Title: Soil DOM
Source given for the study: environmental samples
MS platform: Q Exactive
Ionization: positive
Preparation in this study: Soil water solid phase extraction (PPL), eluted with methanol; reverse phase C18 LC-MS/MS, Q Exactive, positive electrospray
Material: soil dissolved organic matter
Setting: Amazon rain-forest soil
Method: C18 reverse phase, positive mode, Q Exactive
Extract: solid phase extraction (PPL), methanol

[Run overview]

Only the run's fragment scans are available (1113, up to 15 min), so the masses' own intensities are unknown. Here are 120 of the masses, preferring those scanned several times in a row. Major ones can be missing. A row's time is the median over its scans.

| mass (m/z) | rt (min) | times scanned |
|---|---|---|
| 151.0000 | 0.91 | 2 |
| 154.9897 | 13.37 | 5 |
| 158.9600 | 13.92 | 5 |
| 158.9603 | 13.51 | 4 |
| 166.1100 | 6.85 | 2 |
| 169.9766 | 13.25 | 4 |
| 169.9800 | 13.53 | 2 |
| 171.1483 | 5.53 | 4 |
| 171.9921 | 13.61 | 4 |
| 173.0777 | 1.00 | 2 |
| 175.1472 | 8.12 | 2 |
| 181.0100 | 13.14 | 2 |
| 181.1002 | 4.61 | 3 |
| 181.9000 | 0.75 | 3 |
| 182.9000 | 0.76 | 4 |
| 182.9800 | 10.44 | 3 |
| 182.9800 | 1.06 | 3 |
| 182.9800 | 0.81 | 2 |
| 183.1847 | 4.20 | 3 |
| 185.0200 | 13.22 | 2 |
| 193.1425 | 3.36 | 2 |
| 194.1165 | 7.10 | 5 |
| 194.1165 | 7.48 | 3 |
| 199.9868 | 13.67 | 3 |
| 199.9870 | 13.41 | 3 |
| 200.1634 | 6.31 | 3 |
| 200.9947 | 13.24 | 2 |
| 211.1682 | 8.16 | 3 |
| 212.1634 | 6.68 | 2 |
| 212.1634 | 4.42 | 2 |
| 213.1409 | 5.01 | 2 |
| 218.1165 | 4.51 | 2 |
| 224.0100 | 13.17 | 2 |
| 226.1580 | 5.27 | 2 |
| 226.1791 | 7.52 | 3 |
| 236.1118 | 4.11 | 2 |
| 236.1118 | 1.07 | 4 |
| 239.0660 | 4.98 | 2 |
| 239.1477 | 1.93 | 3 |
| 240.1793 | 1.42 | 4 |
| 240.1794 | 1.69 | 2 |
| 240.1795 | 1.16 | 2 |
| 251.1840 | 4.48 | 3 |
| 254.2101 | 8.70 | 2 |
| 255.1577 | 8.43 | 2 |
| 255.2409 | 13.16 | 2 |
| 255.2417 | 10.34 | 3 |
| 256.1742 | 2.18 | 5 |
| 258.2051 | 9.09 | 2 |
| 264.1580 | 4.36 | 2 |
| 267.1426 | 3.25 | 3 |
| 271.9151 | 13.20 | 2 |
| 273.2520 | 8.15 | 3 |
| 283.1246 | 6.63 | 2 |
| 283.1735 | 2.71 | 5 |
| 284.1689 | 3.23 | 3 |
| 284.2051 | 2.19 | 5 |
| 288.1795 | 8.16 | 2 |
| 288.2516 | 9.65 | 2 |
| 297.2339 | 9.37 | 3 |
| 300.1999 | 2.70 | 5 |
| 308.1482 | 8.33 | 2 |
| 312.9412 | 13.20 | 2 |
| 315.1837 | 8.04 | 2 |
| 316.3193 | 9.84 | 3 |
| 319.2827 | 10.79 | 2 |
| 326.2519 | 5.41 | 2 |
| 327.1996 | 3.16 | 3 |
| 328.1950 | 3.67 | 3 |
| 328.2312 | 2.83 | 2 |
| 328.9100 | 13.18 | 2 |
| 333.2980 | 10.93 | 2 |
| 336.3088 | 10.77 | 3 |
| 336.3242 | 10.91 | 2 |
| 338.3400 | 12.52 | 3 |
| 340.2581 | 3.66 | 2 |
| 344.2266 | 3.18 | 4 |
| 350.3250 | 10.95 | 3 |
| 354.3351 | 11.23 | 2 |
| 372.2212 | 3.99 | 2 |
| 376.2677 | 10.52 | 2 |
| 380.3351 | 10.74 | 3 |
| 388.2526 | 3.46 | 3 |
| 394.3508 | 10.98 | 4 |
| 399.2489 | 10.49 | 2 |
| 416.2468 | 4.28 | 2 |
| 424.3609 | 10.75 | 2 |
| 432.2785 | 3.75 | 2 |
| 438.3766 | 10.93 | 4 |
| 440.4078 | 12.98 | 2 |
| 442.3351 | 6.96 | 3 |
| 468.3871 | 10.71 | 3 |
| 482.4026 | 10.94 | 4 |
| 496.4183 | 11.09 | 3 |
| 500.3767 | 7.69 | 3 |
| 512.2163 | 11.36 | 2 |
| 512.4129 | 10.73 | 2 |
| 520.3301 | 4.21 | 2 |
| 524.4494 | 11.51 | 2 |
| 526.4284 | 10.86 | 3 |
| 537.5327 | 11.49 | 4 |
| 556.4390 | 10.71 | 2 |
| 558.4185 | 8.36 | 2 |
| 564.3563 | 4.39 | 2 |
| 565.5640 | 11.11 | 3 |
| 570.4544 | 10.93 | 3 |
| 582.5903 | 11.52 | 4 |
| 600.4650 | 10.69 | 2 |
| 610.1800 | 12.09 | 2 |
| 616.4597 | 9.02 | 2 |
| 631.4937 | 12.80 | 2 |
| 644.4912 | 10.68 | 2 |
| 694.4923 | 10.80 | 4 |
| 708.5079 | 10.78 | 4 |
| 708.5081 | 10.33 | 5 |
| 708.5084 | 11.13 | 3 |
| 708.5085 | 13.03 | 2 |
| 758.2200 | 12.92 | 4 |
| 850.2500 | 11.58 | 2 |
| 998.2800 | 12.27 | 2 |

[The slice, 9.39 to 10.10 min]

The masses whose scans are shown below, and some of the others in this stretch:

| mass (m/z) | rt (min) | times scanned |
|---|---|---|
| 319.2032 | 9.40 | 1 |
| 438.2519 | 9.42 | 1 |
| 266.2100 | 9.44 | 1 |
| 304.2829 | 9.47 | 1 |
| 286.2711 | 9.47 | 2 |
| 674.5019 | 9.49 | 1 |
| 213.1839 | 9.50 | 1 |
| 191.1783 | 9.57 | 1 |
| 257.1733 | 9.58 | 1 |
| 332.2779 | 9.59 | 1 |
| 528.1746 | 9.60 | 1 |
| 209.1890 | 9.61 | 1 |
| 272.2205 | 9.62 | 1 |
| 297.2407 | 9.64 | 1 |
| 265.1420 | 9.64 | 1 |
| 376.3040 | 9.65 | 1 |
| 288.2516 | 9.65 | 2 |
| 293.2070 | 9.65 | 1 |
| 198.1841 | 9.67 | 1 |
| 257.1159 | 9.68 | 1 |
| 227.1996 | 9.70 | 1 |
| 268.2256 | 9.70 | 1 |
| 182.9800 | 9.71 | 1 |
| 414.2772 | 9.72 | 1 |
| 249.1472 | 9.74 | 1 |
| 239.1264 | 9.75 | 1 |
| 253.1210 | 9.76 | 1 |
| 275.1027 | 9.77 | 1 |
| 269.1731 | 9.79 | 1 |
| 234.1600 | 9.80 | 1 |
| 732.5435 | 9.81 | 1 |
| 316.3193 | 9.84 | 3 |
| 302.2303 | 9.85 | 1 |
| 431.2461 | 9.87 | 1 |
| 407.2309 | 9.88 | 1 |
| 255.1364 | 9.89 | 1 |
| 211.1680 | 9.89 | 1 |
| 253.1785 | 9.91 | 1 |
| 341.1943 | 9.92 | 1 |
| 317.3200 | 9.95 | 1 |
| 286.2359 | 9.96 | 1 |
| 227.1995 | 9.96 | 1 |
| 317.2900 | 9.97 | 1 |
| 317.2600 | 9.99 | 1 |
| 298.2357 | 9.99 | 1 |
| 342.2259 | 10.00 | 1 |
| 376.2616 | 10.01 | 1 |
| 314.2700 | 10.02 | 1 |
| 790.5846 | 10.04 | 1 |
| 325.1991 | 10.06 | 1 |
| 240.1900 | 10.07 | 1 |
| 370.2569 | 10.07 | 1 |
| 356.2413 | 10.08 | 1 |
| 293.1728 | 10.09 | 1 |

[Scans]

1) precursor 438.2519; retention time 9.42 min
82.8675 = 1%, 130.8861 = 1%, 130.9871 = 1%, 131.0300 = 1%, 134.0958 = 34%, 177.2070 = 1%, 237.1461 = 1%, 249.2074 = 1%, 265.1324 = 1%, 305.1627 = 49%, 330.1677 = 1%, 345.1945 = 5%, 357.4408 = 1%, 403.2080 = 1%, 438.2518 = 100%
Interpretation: Likely formula C29H31N3O ([M+H]+, ion C29H32N3O+).
Fragment ions: 134.0958 C9H12N+; 305.1627 C20H21N2O+ loss of C9H11N; 345.1945 C23H25N2O+ loss of C6H7N; 438.2518 C29H32N3O+ (precursor)

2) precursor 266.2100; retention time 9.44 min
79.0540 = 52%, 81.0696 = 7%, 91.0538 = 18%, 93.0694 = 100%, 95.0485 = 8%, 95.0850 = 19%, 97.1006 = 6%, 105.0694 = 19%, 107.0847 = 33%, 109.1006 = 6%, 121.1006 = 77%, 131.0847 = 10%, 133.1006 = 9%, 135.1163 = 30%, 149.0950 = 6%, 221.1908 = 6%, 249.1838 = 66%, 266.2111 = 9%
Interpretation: Ion formula C16H28NO2+; adduct and structure open.
Fragment ions: 79.0540 C6H7+ loss of C10H21NO2; 81.0696 C6H9+ loss of C10H19NO2; 91.0538 C7H7+ loss of C9H21NO2; 93.0694 C7H9+ loss of C9H19NO2; 95.0485 C6H7O+ loss of C10H21NO; 95.0850 C7H11+ loss of C9H17NO2; 97.1006 C7H13+ loss of C9H15NO2; 105.0694 C8H9+ loss of C8H19NO2; 107.0847 C8H11+ loss of C8H17NO2; 109.1006 C8H13+ loss of C8H15NO2; 121.1006 C9H13+ loss of C7H15NO2; 131.0847 C10H11+; 133.1006 C10H13+ loss of C6H15NO2; 135.1163 C10H15+ loss of C6H13NO2; 149.0950 C10H13O+ loss of C6H15NO; 249.1838 C16H25O2+ loss of NH3; 266.2111 C16H28NO2+ (precursor)

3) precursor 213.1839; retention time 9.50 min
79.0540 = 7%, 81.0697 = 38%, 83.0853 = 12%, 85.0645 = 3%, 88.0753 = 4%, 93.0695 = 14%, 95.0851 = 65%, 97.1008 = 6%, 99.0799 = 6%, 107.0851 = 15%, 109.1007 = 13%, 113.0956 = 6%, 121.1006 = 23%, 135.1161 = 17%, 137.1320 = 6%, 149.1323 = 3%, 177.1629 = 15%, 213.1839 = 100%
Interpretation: Likely formula C13H24O2 ([M+H]+, ion C13H25O2+).
Fragment ions: 79.0540 C6H7+; 81.0697 C6H9+ loss of C7H16O2; 83.0853 C6H11+ loss of C7H14O2; 85.0645 C5H9O+ loss of C8H16O; 93.0695 C7H9+; 95.0851 C7H11+ loss of C6H14O2; 97.1008 C7H13+ loss of C6H12O2; 99.0799 C6H11O+ loss of C7H14O; 107.0851 C8H11+; 109.1007 C8H13+ loss of C5H12O2; 113.0956 C7H13O+ loss of C6H12O; 135.1161 C10H15+; 137.1320 C10H17+ loss of C3H8O2; 149.1323 C11H17+; 177.1629 C13H21+ loss of 2 H2O; 213.1839 C13H25O2+ (precursor)

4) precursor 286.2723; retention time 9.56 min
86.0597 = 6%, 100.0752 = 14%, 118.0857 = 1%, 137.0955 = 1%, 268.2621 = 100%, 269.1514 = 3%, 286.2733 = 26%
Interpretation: Likely formula C17H35NO2 ([M+H]+, ion C17H36NO2+).
Fragment ions: 86.0597 C4H8NO+; 100.0752 C5H10NO+ loss of C12H26O; 268.2621 C17H34NO+ loss of H2O; 286.2733 C17H36NO2+ (precursor)

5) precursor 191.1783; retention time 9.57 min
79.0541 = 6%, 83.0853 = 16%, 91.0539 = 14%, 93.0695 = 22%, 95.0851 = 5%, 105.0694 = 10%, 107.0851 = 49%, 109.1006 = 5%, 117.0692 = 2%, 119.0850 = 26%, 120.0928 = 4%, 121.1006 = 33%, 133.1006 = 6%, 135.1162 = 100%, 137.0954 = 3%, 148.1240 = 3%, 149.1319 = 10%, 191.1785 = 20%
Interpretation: Ion formula C14H23+; adduct and structure open. May be an in-source fragment.
Fragment ions: 79.0541 C6H7+ loss of C8H16; 83.0853 C6H11+ loss of C8H12; 91.0539 C7H7+ loss of C7H16; 93.0695 C7H9+ loss of C7H14; 95.0851 C7H11+ loss of C7H12; 105.0694 C8H9+ loss of C6H14; 107.0851 C8H11+ loss of C6H12; 109.1006 C8H13+ loss of C6H10; 119.0850 C9H11+ loss of C5H12; 121.1006 C9H13+ loss of C5H10; 133.1006 C10H13+ loss of C4H10; 135.1162 C10H15+ loss of C4H8; 149.1319 C11H17+ loss of C3H6; 191.1785 C14H23+ (precursor)

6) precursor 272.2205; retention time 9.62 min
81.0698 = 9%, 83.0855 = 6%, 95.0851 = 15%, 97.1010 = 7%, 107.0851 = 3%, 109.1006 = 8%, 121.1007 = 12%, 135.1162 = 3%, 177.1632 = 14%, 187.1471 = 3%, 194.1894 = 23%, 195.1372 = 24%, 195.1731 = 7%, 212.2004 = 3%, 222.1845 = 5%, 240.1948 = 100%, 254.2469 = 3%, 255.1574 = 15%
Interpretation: Ion formula C15H30NO3+; adduct and structure open.
Fragment ions: 81.0698 C6H9+ loss of C9H21NO3; 83.0855 C6H11+ loss of C9H19NO3; 95.0851 C7H11+ loss of C8H19NO3; 97.1010 C7H13+ loss of C8H17NO3; 109.1006 C8H13+ loss of C7H17NO3; 121.1007 C9H13+; 177.1632 C13H21+; 194.1894 C13H24N+ loss of C2H6O3; 195.1372 C12H19O2+; 195.1731 C13H23O+ loss of C2H7NO2; 222.1845 C14H24NO+; 240.1948 C14H26NO2+ loss of CH4O

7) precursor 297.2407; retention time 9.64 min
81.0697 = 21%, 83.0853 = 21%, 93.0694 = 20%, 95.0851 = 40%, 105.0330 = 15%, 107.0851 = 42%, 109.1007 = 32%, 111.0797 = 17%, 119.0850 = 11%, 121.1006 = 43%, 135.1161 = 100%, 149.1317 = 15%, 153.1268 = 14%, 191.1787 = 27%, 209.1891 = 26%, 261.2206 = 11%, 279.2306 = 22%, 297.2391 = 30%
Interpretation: Ion formula C18H33O3+; adduct and structure open.
Fragment ions: 81.0697 C6H9+; 83.0853 C6H11+; 93.0694 C7H9+; 95.0851 C7H11+; 105.0330 C7H5O+; 107.0851 C8H11+ loss of C10H22O3; 109.1007 C8H13+ loss of C10H20O3; 111.0797 C7H11O+ loss of C11H22O2; 119.0850 C9H11+; 121.1006 C9H13+ loss of C9H20O3; 135.1161 C10H15+ loss of C8H18O3; 149.1317 C11H17+ loss of C7H16O3; 153.1268 C10H17O+ loss of C8H16O2; 191.1787 C14H23+ loss of C4H10O3; 209.1891 C14H25O+ loss of C4H8O2; 261.2206 C18H29O+ loss of 2 H2O; 279.2306 C18H31O2+ loss of H2O; 297.2391 C18H33O3+ (precursor)

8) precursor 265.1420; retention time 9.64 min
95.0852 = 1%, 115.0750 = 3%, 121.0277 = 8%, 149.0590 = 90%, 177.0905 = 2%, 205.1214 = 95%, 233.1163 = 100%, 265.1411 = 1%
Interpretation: Ion formula C15H21O4+; adduct and structure open. Class: Organooxygen compounds.
Fragment ions: 121.0277 C7H5O2+ loss of C8H16O2; 149.0590 C9H9O2+ loss of C6H12O2; 205.1214 C13H17O2+ loss of C2H4O2; 233.1163 C14H17O3+ loss of CH4O; 265.1411 C15H21O4+ (precursor)

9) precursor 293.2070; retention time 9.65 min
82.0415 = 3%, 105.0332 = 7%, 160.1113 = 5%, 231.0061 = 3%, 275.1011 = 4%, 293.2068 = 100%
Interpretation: Ion formula C16H30NaO3+; adduct and structure open. This ion alone may not settle the call.

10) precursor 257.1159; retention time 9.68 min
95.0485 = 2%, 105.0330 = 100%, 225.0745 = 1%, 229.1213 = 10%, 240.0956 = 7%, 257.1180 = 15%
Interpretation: Ion formula C16H17O3+; adduct and structure open.
Fragment ions: 105.0330 C7H5O+ loss of C9H12O2; 229.1213 C15H17O2+ loss of CO; 257.1180 C16H17O3+ (precursor)

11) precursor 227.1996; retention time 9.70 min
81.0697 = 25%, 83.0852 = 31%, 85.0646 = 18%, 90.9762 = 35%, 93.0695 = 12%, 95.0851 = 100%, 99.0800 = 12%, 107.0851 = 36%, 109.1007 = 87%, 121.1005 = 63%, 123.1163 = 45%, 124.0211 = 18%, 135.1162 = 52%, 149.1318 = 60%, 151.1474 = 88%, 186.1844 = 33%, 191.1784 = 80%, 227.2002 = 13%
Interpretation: Likely formula C14H26O2 ([M+H]+, ion C14H27O2+).
Fragment ions: 81.0697 C6H9+ loss of C8H18O2; 83.0852 C6H11+ loss of C8H16O2; 85.0646 C5H9O+ loss of C9H18O; 93.0695 C7H9+; 95.0851 C7H11+ loss of C7H16O2; 99.0800 C6H11O+ loss of C8H16O; 107.0851 C8H11+; 109.1007 C8H13+ loss of C6H14O2; 121.1005 C9H13+; 123.1163 C9H15+ loss of C5H12O2; 149.1318 C11H17+; 151.1474 C11H19+ loss of C3H8O2; 191.1784 C14H23+ loss of 2 H2O; 227.2002 C14H27O2+ (precursor)

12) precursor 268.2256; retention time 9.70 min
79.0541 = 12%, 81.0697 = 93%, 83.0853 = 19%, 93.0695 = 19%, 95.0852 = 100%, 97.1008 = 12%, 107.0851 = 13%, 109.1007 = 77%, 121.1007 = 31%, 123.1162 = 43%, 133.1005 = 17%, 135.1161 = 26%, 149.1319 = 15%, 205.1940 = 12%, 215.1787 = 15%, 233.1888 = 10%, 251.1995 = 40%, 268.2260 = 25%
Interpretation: Ion formula C16H30NO2+; adduct and structure open.
Fragment ions: 79.0541 C6H7+ loss of C10H23NO2; 81.0697 C6H9+ loss of C10H21NO2; 83.0853 C6H11+ loss of C10H19NO2; 93.0695 C7H9+ loss of C9H21NO2; 95.0852 C7H11+ loss of C9H19NO2; 97.1008 C7H13+ loss of C9H17NO2; 107.0851 C8H11+ loss of C8H19NO2; 109.1007 C8H13+ loss of C8H17NO2; 121.1007 C9H13+ loss of C7H17NO2; 123.1162 C9H15+ loss of C7H15NO2; 133.1005 C10H13+; 135.1161 C10H15+ loss of C6H15NO2; 149.1319 C11H17+ loss of C5H13NO2; 205.1940 C15H25+ loss of CH5NO2; 215.1787 C16H23+ loss of 2 H2O + NH3; 233.1888 C16H25O+ loss of H2O + NH3; 251.1995 C16H27O2+ loss of NH3; 268.2260 C16H30NO2+ (precursor)

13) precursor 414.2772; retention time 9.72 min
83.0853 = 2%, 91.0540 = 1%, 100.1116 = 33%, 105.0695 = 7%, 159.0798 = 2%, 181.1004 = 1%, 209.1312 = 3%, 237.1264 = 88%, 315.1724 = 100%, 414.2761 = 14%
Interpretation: Likely formula C29H35NO ([M+H]+, ion C29H36NO+). Class: Benzene and substituted derivatives.
Fragment ions: 100.1116 C6H14N+; 105.0695 C8H9+; 237.1264 C17H17O+ loss of C12H19N; 315.1724 C23H23O+ loss of C6H13N; 414.2761 C29H36NO+ (precursor)

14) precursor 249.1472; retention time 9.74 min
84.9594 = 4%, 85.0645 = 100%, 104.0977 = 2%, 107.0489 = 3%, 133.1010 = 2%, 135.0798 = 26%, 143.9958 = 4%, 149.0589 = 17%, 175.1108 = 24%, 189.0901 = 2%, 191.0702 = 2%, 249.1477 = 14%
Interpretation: Ion formula C15H21O3+; adduct and structure open.
Fragment ions: 85.0645 C5H9O+ loss of C10H12O2; 135.0798 C9H11O+ loss of C6H10O2; 149.0589 C9H9O2+ loss of C6H12O; 175.1108 C12H15O+ loss of C3H6O2; 249.1477 C15H21O3+ (precursor)

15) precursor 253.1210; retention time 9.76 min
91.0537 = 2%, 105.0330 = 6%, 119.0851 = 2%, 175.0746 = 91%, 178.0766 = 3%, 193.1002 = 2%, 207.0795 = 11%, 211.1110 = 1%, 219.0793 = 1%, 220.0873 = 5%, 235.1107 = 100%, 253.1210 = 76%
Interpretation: Likely formula C17H16O2 ([M+H]+, ion C17H17O2+).
Fragment ions: 105.0330 C7H5O+ loss of C10H12O; 175.0746 C11H11O2+ loss of C6H6; 207.0795 C15H11O+ loss of C2H6O; 235.1107 C17H15O+ loss of H2O; 253.1210 C17H17O2+ (precursor)

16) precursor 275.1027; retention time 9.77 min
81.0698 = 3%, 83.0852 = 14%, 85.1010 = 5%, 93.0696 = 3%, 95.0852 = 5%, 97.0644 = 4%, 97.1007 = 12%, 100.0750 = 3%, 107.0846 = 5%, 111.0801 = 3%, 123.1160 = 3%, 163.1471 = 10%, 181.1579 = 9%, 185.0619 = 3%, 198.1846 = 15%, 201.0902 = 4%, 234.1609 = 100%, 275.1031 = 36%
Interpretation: Appears at about the same time as scan 15, and the two masses fit one molecule, C17H16O2, as [M+H]+ there and [M+Na]+ here. So this ion is probably C17H16NaO2+.

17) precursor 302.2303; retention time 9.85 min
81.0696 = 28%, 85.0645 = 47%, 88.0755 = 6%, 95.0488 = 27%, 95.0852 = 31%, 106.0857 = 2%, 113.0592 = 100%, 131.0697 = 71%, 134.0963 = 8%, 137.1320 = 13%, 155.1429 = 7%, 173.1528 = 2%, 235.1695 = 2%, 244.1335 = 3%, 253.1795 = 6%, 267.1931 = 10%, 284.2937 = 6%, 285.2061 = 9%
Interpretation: Likely formula C16H28O4 ([M+NH4]+, ion C16H32NO4+).
Fragment ions: 81.0696 C6H9+; 85.0645 C5H9O+; 95.0488 C6H7O+; 95.0852 C7H11+; 113.0592 C6H9O2+ loss of C10H23NO2; 131.0697 C6H11O3+ loss of C10H21NO; 137.1320 C10H17+ loss of C6H15NO4; 155.1429 C10H19O+ loss of C6H13NO3; 253.1795 C15H25O3+

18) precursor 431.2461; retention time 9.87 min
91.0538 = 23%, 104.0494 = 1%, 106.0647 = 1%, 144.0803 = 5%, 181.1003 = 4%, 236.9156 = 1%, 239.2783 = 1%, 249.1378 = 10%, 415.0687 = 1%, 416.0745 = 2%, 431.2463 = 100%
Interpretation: Ion formula C31H31N2+; adduct and structure open.
Fragment ions: 91.0538 C7H7+; 144.0803 C10H10N+; 181.1003 C14H13+; 249.1378 C17H17N2+ loss of C14H14; 431.2463 C31H31N2+ (precursor)

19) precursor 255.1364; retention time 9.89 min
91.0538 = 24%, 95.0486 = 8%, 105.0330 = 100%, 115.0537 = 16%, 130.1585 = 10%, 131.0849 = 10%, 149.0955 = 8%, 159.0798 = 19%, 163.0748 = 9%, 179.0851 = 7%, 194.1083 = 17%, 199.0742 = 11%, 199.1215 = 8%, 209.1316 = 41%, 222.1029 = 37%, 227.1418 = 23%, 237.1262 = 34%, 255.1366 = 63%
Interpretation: Ion formula C17H19O2+; adduct and structure open.
Fragment ions: 91.0538 C7H7+ loss of C10H12O2; 95.0486 C6H7O+ loss of C11H12O; 105.0330 C7H5O+ loss of C10H14O; 115.0537 C9H7+ loss of C8H12O2; 131.0849 C10H11+ loss of C7H8O2; 149.0955 C10H13O+ loss of C7H6O; 159.0798 C11H11O+ loss of C6H8O; 163.0748 C10H11O2+ loss of C7H8; 179.0851 C14H11+ loss of C3H8O2; 194.1083 C15H14+•; 199.0742 C13H11O2+ loss of C4H8; 209.1316 C16H17+ loss of CH2O2; 222.1029 C16H14O+•; 227.1418 C16H19O+ loss of CO; 237.1262 C17H17O+ loss of H2O; 255.1366 C17H19O2+ (precursor)

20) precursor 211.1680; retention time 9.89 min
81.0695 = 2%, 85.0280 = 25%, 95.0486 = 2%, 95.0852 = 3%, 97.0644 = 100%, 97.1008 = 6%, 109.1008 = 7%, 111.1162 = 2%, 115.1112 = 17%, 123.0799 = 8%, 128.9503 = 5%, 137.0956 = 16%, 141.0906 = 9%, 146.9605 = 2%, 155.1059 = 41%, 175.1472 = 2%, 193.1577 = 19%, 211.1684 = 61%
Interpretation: Ion formula C13H23O2+; adduct and structure open.
Fragment ions: 85.0280 C4H5O2+ loss of C9H18; 97.0644 C6H9O+ loss of C7H14O; 97.1008 C7H13+ loss of C6H10O2; 109.1008 C8H13+ loss of C5H10O2; 115.1112 C7H15O+ loss of C6H8O; 123.0799 C8H11O+ loss of C5H12O; 137.0956 C9H13O+ loss of C4H10O; 141.0906 C8H13O2+ loss of C5H10; 155.1059 C9H15O2+ loss of C4H8; 193.1577 C13H21O+ loss of H2O; 211.1684 C13H23O2+ (precursor)

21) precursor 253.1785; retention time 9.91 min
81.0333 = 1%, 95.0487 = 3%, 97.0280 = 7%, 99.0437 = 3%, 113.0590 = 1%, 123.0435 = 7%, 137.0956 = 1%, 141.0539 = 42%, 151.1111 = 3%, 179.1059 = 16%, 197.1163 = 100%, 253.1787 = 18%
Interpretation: Likely formula C15H24O3 ([M+H]+, ion C15H25O3+).
Chance of each structure for C15H24O3 [M+H]+: 5,7-ditert-butyl-8-oxabicyclo[3.2.1]octane-3,6-dione, CC(C)(C)C1C(=O)C2(C(C)(C)C)CC(=O)CC1O2 (0.09); CC(C)(C)CC(=O)C=CC=CC(=O)OC(C)(C)C (in silico) (0.04); none of these (0.87)
Fragment ions: 97.0280 C5H5O2+ loss of C10H20O; 123.0435 C7H7O2+ loss of C8H18O; 141.0539 C7H9O3+ loss of C8H16; 179.1059 C11H15O2+ loss of C4H10O; 197.1163 C11H17O3+ loss of C4H8; 253.1787 C15H25O3+ (precursor)

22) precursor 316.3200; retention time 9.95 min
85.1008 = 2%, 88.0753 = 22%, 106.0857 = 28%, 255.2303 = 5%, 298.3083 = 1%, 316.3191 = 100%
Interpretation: Ion formula C19H42NO2+; adduct and structure open.
Fragment ions: 85.1008 C6H13+; 298.3083 C19H40NO+ loss of H2O; 316.3191 C19H42NO2+ (precursor)

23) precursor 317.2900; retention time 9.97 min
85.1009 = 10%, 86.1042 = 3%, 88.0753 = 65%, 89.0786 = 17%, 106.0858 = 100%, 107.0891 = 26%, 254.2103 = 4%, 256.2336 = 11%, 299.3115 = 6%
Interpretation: Fragments with one fitting formula: 106.0858 C4H12NO2+, 88.0753 C4H10NO+, 85.1009 C6H13+. No formula scored well. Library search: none.

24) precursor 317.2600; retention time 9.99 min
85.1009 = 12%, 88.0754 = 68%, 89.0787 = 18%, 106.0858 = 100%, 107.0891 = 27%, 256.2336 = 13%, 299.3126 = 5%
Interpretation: Fragments with one fitting formula: 106.0858 C4H12NO2+, 88.0754 C4H10NO+, 85.1009 C6H13+. No formula scored well. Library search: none.

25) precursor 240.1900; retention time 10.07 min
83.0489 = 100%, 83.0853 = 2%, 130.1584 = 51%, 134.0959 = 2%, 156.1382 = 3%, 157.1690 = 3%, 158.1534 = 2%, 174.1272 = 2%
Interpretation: No formula scored well. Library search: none.

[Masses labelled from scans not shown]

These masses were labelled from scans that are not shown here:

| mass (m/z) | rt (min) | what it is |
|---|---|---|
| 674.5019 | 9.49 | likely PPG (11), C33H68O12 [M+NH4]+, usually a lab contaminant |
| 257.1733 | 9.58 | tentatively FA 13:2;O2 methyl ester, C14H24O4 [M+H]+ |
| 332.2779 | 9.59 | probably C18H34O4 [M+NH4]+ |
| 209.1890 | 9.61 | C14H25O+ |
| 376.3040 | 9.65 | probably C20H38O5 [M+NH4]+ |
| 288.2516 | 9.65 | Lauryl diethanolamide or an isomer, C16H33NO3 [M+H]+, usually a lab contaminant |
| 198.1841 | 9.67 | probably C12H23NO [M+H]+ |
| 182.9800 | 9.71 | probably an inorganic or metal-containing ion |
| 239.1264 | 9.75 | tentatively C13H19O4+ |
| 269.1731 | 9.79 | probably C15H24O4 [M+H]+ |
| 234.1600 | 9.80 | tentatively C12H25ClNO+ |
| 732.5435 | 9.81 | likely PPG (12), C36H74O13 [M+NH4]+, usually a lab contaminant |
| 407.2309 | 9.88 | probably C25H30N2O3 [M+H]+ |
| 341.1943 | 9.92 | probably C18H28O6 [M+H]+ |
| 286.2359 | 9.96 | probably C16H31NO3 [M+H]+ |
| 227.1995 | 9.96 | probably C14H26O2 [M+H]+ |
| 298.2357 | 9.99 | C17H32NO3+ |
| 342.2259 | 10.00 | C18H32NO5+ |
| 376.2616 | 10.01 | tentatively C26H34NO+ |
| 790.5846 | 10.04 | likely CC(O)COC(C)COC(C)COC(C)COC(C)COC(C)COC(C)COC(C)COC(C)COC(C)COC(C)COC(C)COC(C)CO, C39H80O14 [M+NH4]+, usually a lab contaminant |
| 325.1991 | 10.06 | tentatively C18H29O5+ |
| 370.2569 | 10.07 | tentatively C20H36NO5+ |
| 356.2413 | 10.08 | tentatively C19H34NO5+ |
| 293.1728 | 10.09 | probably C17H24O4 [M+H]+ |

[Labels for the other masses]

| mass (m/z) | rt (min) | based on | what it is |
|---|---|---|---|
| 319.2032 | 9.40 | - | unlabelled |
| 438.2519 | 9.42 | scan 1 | probably C29H31N3O [M+H]+ |
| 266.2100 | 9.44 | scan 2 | C16H28NO2+ |
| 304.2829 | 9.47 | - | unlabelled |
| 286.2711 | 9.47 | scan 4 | probably C17H35NO2 [M+H]+ |
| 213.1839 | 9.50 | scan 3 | probably C13H24O2 [M+H]+ |
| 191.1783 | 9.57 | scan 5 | C14H23+ |
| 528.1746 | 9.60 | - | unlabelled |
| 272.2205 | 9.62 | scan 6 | C15H30NO3+ |
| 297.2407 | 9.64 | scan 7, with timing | probably [M+H-H2O]+ of the molecule that gives 332.2779 (C18H34O4) |
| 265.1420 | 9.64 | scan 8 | C15H21O4+ |
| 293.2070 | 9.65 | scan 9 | probably C16H30NaO3+ |
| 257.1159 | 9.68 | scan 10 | C16H17O3+ |
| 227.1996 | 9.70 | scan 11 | probably C14H26O2 [M+H]+ |
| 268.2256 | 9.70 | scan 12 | C16H30NO2+ |
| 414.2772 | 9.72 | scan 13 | probably C29H35NO [M+H]+ |
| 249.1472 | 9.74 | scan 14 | C15H21O3+ |
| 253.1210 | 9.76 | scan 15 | probably C17H16O2 [M+H]+ |
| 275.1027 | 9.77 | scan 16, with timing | probably [M+Na]+ of the molecule that gives 253.1210 (C17H16O2) |
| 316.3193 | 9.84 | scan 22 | C19H42NO2+ |
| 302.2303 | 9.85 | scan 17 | probably C16H28O4 [M+NH4]+ |
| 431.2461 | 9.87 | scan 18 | C31H31N2+ |
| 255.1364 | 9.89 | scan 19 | C17H19O2+ |
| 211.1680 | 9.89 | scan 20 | C13H23O2+ |
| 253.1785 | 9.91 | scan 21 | probably C15H24O3 [M+H]+ |
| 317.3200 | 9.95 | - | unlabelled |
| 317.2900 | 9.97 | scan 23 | unlabelled |
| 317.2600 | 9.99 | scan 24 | unlabelled |
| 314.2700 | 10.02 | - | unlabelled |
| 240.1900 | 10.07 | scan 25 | unlabelled |

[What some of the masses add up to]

- At 9.59 min, 2 masses probably come from one molecule, C18H34O4: 332.2779 [M+NH4]+ and 297.2407 [M+H-H2O]+.
- At 9.76 min, 2 masses probably come from one molecule, C17H16O2: 253.1210 [M+H]+ and 275.1027 [M+Na]+.